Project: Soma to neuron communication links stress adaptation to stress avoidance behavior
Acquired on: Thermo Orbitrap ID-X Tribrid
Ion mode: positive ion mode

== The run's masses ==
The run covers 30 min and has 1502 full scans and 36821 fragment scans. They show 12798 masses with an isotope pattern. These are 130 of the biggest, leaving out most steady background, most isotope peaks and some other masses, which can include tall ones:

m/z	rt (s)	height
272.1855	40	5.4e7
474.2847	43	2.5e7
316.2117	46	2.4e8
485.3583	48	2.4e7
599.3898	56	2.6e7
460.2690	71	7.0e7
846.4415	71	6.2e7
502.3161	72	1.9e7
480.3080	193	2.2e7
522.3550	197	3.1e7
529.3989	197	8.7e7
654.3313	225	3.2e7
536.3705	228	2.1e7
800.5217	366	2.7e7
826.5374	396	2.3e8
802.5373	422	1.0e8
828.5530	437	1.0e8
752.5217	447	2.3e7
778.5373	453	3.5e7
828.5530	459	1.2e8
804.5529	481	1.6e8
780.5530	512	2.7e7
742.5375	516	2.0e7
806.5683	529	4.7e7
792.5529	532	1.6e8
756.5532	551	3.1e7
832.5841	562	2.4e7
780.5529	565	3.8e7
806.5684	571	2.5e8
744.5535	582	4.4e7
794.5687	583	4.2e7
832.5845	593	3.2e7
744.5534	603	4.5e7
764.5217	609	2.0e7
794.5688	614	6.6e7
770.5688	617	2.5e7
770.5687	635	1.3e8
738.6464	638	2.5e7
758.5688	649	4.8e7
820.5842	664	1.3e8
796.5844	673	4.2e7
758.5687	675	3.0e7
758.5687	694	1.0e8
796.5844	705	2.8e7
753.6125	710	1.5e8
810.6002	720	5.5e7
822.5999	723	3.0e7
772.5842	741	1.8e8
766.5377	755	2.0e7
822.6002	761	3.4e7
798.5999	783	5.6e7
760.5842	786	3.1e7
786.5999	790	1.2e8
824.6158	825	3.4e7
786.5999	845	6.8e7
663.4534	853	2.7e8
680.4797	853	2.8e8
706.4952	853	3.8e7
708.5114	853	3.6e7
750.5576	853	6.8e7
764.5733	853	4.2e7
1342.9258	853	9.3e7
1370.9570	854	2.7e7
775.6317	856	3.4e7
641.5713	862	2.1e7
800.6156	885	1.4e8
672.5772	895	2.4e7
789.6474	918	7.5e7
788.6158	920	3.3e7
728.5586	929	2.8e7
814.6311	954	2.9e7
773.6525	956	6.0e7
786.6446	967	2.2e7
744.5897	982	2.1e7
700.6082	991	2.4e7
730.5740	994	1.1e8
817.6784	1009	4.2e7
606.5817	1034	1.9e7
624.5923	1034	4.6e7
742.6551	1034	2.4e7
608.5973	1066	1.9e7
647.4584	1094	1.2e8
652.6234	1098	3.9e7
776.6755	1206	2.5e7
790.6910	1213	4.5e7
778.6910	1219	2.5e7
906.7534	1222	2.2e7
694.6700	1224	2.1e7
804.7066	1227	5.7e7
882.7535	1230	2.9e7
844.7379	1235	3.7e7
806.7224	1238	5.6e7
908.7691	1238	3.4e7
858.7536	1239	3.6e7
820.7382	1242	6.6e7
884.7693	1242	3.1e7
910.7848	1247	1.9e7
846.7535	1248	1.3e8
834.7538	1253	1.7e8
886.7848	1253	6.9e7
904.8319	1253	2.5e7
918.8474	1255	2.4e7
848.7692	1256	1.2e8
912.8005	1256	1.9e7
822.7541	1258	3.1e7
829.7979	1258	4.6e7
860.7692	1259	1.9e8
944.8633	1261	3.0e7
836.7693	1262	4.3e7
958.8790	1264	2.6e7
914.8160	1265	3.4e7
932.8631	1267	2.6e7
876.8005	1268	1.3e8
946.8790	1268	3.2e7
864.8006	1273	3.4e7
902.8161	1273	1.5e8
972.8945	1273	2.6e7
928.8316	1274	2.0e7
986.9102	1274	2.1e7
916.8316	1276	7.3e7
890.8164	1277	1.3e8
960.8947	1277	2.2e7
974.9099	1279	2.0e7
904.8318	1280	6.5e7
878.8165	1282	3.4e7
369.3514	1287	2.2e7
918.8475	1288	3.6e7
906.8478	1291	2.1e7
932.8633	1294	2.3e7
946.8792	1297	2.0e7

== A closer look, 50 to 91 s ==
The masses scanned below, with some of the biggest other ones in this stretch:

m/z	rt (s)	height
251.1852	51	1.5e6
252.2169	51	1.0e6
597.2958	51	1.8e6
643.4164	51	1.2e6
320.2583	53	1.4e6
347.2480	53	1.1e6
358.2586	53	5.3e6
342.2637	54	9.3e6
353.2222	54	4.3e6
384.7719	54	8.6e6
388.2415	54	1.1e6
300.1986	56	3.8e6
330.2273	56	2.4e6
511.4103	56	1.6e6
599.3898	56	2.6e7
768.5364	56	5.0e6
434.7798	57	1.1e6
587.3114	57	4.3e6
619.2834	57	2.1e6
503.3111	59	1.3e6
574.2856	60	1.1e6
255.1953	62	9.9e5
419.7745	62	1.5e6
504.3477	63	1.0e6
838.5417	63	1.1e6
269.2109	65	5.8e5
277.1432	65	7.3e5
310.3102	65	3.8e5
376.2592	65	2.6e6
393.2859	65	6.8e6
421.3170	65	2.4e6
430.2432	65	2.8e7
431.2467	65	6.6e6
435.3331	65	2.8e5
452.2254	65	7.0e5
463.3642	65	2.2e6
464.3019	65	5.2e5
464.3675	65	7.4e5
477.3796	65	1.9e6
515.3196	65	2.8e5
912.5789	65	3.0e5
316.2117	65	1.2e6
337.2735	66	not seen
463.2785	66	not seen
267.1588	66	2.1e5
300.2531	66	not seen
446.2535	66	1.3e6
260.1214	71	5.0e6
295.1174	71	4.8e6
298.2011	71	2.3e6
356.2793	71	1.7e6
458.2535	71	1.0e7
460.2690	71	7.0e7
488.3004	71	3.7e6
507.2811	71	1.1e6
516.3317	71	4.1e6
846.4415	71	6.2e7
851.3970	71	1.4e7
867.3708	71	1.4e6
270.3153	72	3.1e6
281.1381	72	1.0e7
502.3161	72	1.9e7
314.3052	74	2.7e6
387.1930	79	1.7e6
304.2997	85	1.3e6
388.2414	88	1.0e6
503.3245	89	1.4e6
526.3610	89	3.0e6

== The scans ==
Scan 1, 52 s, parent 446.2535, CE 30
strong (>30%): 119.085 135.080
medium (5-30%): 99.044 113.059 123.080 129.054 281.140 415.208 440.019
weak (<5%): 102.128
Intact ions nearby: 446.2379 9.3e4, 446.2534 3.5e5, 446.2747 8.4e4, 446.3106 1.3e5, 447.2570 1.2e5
Likely formula C25H32O6 ([M+NH4]+, ion C25H36NO6+). Estimated probability 0.87.
Structure candidates for C25H32O6 [M+NH4]+, most likely first:
  0.13 Cc1ccc(C2OC(C(O)CO)C3OC(c4ccc(C)c(C)c4)OC(C)C3O2)cc1C
  0.09 Cc1ccc(C2OC3COC(c4ccc(C(C)C)cc4)OC3C(C(O)CO)O2)cc1C
  0.05 Cc1ccc(C2OCC3OC(c4ccc(C(C)C)cc4)OC(C(O)CO)C3O2)cc1C
  0.73 not listed
Assigned peaks:
  99.044: C5H7O2+
  113.059: C6H9O2+
  119.085: C9H11+
  123.080: C8H11O+
  129.054: C6H9O3+
  135.080: C9H11O+

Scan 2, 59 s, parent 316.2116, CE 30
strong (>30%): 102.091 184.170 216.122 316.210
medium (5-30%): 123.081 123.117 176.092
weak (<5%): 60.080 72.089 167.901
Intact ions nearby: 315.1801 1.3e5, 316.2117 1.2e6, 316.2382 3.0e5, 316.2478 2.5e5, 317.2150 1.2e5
[M+H]+ of C16H29NO5; a weak lead is COC(=O)CCC(=O)OCCN1C(C)(C)CC(O)CC1(C)C or something close to it. Estimated probability 0.52.
Structure candidates for C16H29NO5 [M+H]+, most likely first:
  0.33 COC(=O)CCC(=O)OCCN1C(C)(C)CC(O)CC1(C)C
  0.13 C=C(CC(=O)OC)OOCCN1C(C)(C)CC(O)CC1(C)C
  0.04 CC1(C)CC(O)CC(C)(C)N1CCOC(=O)CCCC(=O)O (in silico)
  0.50 not listed
Assigned peaks:
  60.080: C3H10N+
  102.091: C5H12NO+
  123.117: C9H15+
  176.092: C7H14NO4+
  184.170: C11H22NO+
  216.122: C10H18NO4+
  316.210: C16H30NO5+ (precursor)

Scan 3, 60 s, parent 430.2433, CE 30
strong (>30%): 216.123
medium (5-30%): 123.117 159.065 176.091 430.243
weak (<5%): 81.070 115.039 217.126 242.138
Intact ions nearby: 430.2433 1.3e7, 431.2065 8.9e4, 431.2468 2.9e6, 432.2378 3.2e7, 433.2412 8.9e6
Likely COC(=O)CCC(=O)OCCN1C(C)(C)CC(OC(=O)CCC(=O)OC)CC1(C)C (C21H35NO8, [M+H]+). Estimated probability 0.78.
Structure candidates for C21H35NO8 [M+H]+, most likely first:
  0.78 COC(=O)CCC(=O)OCCN1C(C)(C)CC(OC(=O)CCC(=O)OC)CC1(C)C
  0.22 not listed
Assigned peaks:
  115.039: C5H7O3+ from *C(=O)CCC(=O)OC
  123.117: C9H15+
  159.065: C7H11O4+ from *CCOC(=O)CCC(=O)OC
  176.091: C7H14NO4+
  216.123: C10H18NO4+
  242.138: C12H20NO4+
  430.243: C21H36NO8+ (precursor)

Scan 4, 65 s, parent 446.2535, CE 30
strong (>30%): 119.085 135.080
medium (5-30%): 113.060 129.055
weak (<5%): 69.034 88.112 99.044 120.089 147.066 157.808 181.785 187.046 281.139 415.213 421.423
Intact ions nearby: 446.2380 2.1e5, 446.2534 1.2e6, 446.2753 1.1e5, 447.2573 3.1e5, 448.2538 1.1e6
Likely formula C25H32O6 ([M+NH4]+, ion C25H36NO6+). Estimated probability 0.87.
Structure candidates for C25H32O6 [M+NH4]+, most likely first:
  0.13 Cc1ccc(C2OC(C(O)CO)C3OC(c4ccc(C)c(C)c4)OC(C)C3O2)cc1C
  0.09 Cc1ccc(C2OC3COC(c4ccc(C(C)C)cc4)OC3C(C(O)CO)O2)cc1C
  0.05 Cc1ccc(C2OCC3OC(c4ccc(C(C)C)cc4)OC(C(O)CO)C3O2)cc1C
  0.73 not listed
Assigned peaks:
  113.060: C6H9O2+
  119.085: C9H11+
  129.055: C6H9O3+
  135.080: C9H11O+
  281.139: C15H21O5+

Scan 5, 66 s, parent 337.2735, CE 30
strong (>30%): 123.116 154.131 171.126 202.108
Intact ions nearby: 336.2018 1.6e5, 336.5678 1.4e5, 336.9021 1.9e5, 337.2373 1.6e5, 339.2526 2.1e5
Tentative composition C21H37O3+. Much of the strong signal is not assigned to this ion.

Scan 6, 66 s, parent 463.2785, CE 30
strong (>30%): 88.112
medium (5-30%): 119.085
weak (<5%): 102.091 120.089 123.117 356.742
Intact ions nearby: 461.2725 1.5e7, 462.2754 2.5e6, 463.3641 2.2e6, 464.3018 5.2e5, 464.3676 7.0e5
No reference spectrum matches. No confident formula. By mass alone: 119.085 C9H11+, 88.112 C5H14N+.

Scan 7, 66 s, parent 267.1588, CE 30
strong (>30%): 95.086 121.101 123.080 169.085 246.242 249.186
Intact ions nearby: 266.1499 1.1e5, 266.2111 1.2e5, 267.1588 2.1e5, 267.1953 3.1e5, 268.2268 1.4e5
Tentative composition C15H23O4+. Estimated probability 0.77. The spectrum may be mixed.
Structure candidates for C15H22O4 [M+H]+, most likely first:
  0.16 CCC(C)(C)C(=O)OC1C2CC3C1OC(=O)C3(C)C2
  0.84 not listed
Assigned peaks:
  95.086: C7H11+
  121.101: C9H13+
  123.080: C8H11O+
  169.085: C9H13O3+ loss of C6H10O

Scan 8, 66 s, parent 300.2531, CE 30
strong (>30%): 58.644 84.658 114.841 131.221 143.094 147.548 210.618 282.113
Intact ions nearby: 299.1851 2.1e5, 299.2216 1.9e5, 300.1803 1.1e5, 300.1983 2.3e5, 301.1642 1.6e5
Tentative composition C17H34NO3+. Much of the strong signal is not assigned to this ion.

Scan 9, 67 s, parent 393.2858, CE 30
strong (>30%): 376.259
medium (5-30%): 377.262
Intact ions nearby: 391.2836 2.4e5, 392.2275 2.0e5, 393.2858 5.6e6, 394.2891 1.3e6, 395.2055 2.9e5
Tentative composition C21H37N4O3+. Estimated probability 0.68.
Structure candidates for C21H33N3O3 [M+NH4]+, most likely first:
  0.21 CC(C)(C)C(=O)Nc1cc(NC(=O)C(C)(C)C)cc(NC(=O)C(C)(C)C)c1
  0.79 not listed
Assigned peaks:
  376.259: C21H34N3O3+ loss of NH3

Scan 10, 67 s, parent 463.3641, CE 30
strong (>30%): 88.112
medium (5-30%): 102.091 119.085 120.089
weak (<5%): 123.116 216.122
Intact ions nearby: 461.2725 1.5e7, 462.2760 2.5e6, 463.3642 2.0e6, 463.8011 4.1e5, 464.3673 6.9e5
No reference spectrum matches. Formula candidates: C26H47N4O3+, score 0.87. The first would be C26H46N4O3 as [M+H]+. If C26H47N4O3+: peaks explained: 119.085 C9H11+, 102.091 C5H12NO+, 88.112 C5H14N+.

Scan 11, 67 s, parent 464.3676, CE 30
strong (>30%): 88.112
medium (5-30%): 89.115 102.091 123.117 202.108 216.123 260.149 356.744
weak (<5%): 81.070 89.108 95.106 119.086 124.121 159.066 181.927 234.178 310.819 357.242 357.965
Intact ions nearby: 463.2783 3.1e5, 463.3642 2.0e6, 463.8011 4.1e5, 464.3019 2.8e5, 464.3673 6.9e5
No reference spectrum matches. No confident formula. By mass alone: 123.117 C9H15+, 102.091 C5H12NO+, 88.112 C5H14N+. The spectrum may be mixed.

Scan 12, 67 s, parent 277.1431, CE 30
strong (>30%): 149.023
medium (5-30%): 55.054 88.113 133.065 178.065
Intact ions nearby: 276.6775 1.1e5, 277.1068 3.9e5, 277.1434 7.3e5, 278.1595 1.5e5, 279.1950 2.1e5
Composition C16H21O4+; not identified further. Estimated probability 0.97.
Assigned peaks:
  55.054: C4H7+
  133.065: C9H9O+
  149.023: C8H5O3+

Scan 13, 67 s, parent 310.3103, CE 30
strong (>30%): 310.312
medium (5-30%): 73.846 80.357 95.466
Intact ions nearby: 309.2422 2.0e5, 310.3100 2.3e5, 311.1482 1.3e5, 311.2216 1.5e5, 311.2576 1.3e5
Composition C20H40NO+; not identified further. A better scan would help confirm this.

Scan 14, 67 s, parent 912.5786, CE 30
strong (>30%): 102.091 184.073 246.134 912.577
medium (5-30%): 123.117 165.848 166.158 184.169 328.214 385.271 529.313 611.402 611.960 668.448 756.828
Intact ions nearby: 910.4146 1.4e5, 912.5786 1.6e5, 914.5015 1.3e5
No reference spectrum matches. No confident formula. By mass alone: 166.158 C11H20N+, 123.117 C9H15+, 102.091 C5H12NO+.

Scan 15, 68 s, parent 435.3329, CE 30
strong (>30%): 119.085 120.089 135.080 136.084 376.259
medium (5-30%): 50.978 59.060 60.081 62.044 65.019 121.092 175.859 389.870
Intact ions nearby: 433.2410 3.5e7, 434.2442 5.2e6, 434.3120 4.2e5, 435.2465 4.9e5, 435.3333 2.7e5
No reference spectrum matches. Formula candidates: C24H43N4O3+, score 0.67. The first would be C24H42N4O3 as [M+H]+. If C24H43N4O3+: assigned product ions: 376.259 C21H34N3O3+, 135.080 C9H11O+, 119.085 C9H11+, 60.081 C3H10N+, 59.060 C2H7N2+. Precursor loses C3H9N to 376.259. The spectrum may be mixed.

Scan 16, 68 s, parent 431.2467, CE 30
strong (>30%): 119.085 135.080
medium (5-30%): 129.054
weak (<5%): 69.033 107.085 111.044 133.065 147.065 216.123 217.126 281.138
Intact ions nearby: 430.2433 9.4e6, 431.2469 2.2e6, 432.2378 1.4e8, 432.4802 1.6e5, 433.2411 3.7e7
Composition C21H36NO8+; not identified further. What was isolated is the M+1 isotope of that ion. Estimated probability 0.96.

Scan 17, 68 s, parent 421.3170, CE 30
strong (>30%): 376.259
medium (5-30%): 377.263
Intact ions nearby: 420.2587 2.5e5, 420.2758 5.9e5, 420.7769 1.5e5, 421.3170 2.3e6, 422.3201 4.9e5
Tentative composition C23H41N4O3+. Estimated probability 0.64.
Assigned peaks:
  376.259: C21H34N3O3+ loss of C2H7N

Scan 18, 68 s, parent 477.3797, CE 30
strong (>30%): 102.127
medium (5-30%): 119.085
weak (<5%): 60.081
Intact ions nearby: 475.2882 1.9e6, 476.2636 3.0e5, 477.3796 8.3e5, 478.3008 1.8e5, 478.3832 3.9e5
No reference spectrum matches. Formula candidates: C27H49N4O3+, score 0.77. The first would be C27H48N4O3 as [M+H]+. If C27H49N4O3+: fragments: 119.085 C9H11+, 102.127 C6H16N+.

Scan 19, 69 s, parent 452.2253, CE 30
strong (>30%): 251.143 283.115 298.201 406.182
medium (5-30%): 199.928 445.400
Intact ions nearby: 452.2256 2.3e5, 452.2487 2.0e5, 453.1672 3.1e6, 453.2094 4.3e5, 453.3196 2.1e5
Comes out with scan 3, and together they fit one molecule, C21H35NO8, as [M+H]+ there and [M+Na]+ here. So this ion is probably C21H35NNaO8+.
Structure candidates for C21H35NO8 [M+Na]+, most likely first:
  0.37 COC(=O)CCC(=O)OCCN1C(C)(C)CC(OC(=O)CCC(=O)OC)CC1(C)C
  0.63 not listed
Assigned peaks:
  251.143: C18H19O+
  283.115: C12H20NaO6+
  298.201: C16H28NO4+
  406.182: C19H29NNaO7+ loss of C2H6O

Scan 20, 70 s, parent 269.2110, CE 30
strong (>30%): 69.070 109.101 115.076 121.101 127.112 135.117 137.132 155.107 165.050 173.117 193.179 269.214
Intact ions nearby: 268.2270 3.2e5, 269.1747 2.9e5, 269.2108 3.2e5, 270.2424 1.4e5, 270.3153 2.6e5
Composition C16H29O3+; not identified further. Estimated probability 0.98.
Assigned peaks:
  69.070: C5H9+
  109.101: C8H13+
  115.076: C6H11O2+
  121.101: C9H13+
  127.112: C8H15O+
  135.117: C10H15+
  137.132: C10H17+
  155.107: C9H15O2+
  173.117: C9H17O3+ loss of C7H12

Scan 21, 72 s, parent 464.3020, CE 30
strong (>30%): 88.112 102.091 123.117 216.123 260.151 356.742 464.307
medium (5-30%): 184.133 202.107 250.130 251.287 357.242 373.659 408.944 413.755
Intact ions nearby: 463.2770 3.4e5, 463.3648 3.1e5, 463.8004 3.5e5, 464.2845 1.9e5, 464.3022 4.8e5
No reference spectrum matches. No confident formula. By mass alone: 123.117 C9H15+, 102.091 C5H12NO+, 88.112 C5H14N+. The spectrum may be mixed.

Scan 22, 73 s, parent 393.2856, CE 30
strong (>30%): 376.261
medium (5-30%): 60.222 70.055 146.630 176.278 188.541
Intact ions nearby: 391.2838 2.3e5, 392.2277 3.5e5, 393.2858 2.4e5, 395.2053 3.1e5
Composition C21H37N4O3+; not identified further. A better scan would help confirm this.

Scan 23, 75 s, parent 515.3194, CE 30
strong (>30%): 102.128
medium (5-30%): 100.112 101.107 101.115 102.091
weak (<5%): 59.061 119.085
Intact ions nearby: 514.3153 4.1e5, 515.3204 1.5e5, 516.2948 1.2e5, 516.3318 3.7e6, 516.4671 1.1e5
Tentative composition C30H44NO6+. What was isolated is the M+1 isotope of that ion. Estimated probability 0.75.

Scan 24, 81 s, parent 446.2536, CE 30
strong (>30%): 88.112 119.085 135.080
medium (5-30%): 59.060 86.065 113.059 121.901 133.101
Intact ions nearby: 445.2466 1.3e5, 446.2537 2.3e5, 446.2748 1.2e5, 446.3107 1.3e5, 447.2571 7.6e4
Composition C25H36NO6+; not identified further. A better scan would help confirm this. Estimated probability 0.98. The spectrum may be mixed.
Assigned peaks:
  113.059: C6H9O2+
  119.085: C9H11+
  133.101: C10H13+
  135.080: C9H11O+

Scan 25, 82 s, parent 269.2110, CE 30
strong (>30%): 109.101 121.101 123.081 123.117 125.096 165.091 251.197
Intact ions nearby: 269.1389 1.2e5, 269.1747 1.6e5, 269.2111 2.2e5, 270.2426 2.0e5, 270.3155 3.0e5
Tentative composition C16H29O3+. Estimated probability 0.63. The spectrum may be mixed.
Assigned peaks:
  109.101: C8H13+
  121.101: C9H13+
  123.081: C8H11O+
  123.117: C9H15+
  125.096: C8H13O+

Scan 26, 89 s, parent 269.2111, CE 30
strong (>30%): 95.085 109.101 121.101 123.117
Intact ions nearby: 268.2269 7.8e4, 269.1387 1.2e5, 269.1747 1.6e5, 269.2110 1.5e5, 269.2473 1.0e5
Composition C16H29O3+; not identified further. Estimated probability 0.98.
Structure candidates for C16H28O3 [M+H]+, most likely first:
  0.09 CC1CCC(C(O)(C(=O)O)C2CCCCC2)CC1C
  0.08 CC1CCC(C(O)(C(=O)O)C2CCCCC2)C(C)C1
  0.83 not listed
Assigned peaks:
  95.085: C7H11+
  109.101: C8H13+
  121.101: C9H13+
  123.117: C9H15+

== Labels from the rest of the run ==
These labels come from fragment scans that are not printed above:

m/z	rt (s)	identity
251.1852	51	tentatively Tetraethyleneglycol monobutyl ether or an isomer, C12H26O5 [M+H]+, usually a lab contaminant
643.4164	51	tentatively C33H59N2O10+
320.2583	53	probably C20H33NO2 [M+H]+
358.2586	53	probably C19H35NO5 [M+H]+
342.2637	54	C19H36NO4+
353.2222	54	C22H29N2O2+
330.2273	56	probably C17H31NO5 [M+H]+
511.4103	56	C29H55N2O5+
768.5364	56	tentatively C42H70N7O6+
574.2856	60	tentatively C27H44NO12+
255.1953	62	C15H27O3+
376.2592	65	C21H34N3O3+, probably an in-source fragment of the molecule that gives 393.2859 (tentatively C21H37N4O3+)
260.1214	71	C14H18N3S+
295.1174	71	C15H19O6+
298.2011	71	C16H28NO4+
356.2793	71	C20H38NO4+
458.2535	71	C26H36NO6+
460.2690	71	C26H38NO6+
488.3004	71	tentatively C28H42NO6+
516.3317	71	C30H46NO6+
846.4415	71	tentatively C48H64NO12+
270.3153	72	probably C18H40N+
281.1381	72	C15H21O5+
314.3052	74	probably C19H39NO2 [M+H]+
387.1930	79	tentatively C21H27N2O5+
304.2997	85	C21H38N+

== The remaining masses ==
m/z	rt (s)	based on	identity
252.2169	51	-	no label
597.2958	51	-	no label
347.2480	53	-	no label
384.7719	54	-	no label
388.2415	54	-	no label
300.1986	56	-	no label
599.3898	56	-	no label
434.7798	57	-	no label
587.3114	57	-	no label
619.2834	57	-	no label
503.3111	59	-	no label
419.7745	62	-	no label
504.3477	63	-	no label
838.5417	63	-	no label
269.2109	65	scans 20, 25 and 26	C16H29O3+
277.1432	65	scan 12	C16H21O4+
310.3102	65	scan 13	probably C20H40NO+
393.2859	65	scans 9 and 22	tentatively C21H37N4O3+
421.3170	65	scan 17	tentatively C23H41N4O3+
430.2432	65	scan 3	likely COC(=O)CCC(=O)OCCN1C(C)(C)CC(OC(=O)CCC(=O)OC)CC1(C)C, C21H35NO8 [M+H]+, usually a lab contaminant
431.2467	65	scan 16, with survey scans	probably an isotope peak of 430.2432
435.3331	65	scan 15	no label
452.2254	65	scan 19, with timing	probably [M+Na]+ of the molecule that gives 430.2432 (C21H35NO8), usually a lab contaminant
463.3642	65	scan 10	no label
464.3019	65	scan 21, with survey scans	probably an isotope peak of 463.8010
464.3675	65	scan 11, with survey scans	probably an isotope peak of 463.3642
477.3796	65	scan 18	no label
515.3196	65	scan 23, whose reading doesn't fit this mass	no label
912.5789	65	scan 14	no label
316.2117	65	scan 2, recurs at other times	tentatively COC(=O)CCC(=O)OCCN1C(C)(C)CC(O)CC1(C)C or an isomer, C16H29NO5 [M+H]+, usually a lab contaminant (perhaps background, or a peak's tail)
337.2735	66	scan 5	tentatively C21H37O3+ (the spectrum may be mixed) (not in the survey scan, so doubtful)
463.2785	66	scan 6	no label
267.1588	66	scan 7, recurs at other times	tentatively C15H23O4+ (the spectrum may be mixed) (perhaps background, or a peak's tail)
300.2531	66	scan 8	tentatively C17H34NO3+ (the spectrum may be mixed) (not in the survey scan, so doubtful)
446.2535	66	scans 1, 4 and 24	probably C25H32O6 [M+NH4]+
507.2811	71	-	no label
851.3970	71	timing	probably [M+Na]+ of the molecule that gives 846.4415 (tentatively C48H60O12)
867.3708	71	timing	probably [M+K]+ of the molecule that gives 846.4415 (tentatively C48H60O12)
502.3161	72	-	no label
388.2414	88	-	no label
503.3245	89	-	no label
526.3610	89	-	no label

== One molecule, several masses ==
- At 65 s, 2 masses probably come from one molecule, likely COC(=O)CCC(=O)OCCN1C(C)(C)CC(OC(=O)CCC(=O)OC)CC1(C)C (C21H35NO8), usually a lab contaminant: 430.2432 [M+H]+ and 452.2254 [M+Na]+.
- At 71 s, 3 masses probably come from one molecule, C48H60O12: 846.4415 [M+NH4]+, 851.3970 [M+Na]+ and 867.3708 [M+K]+.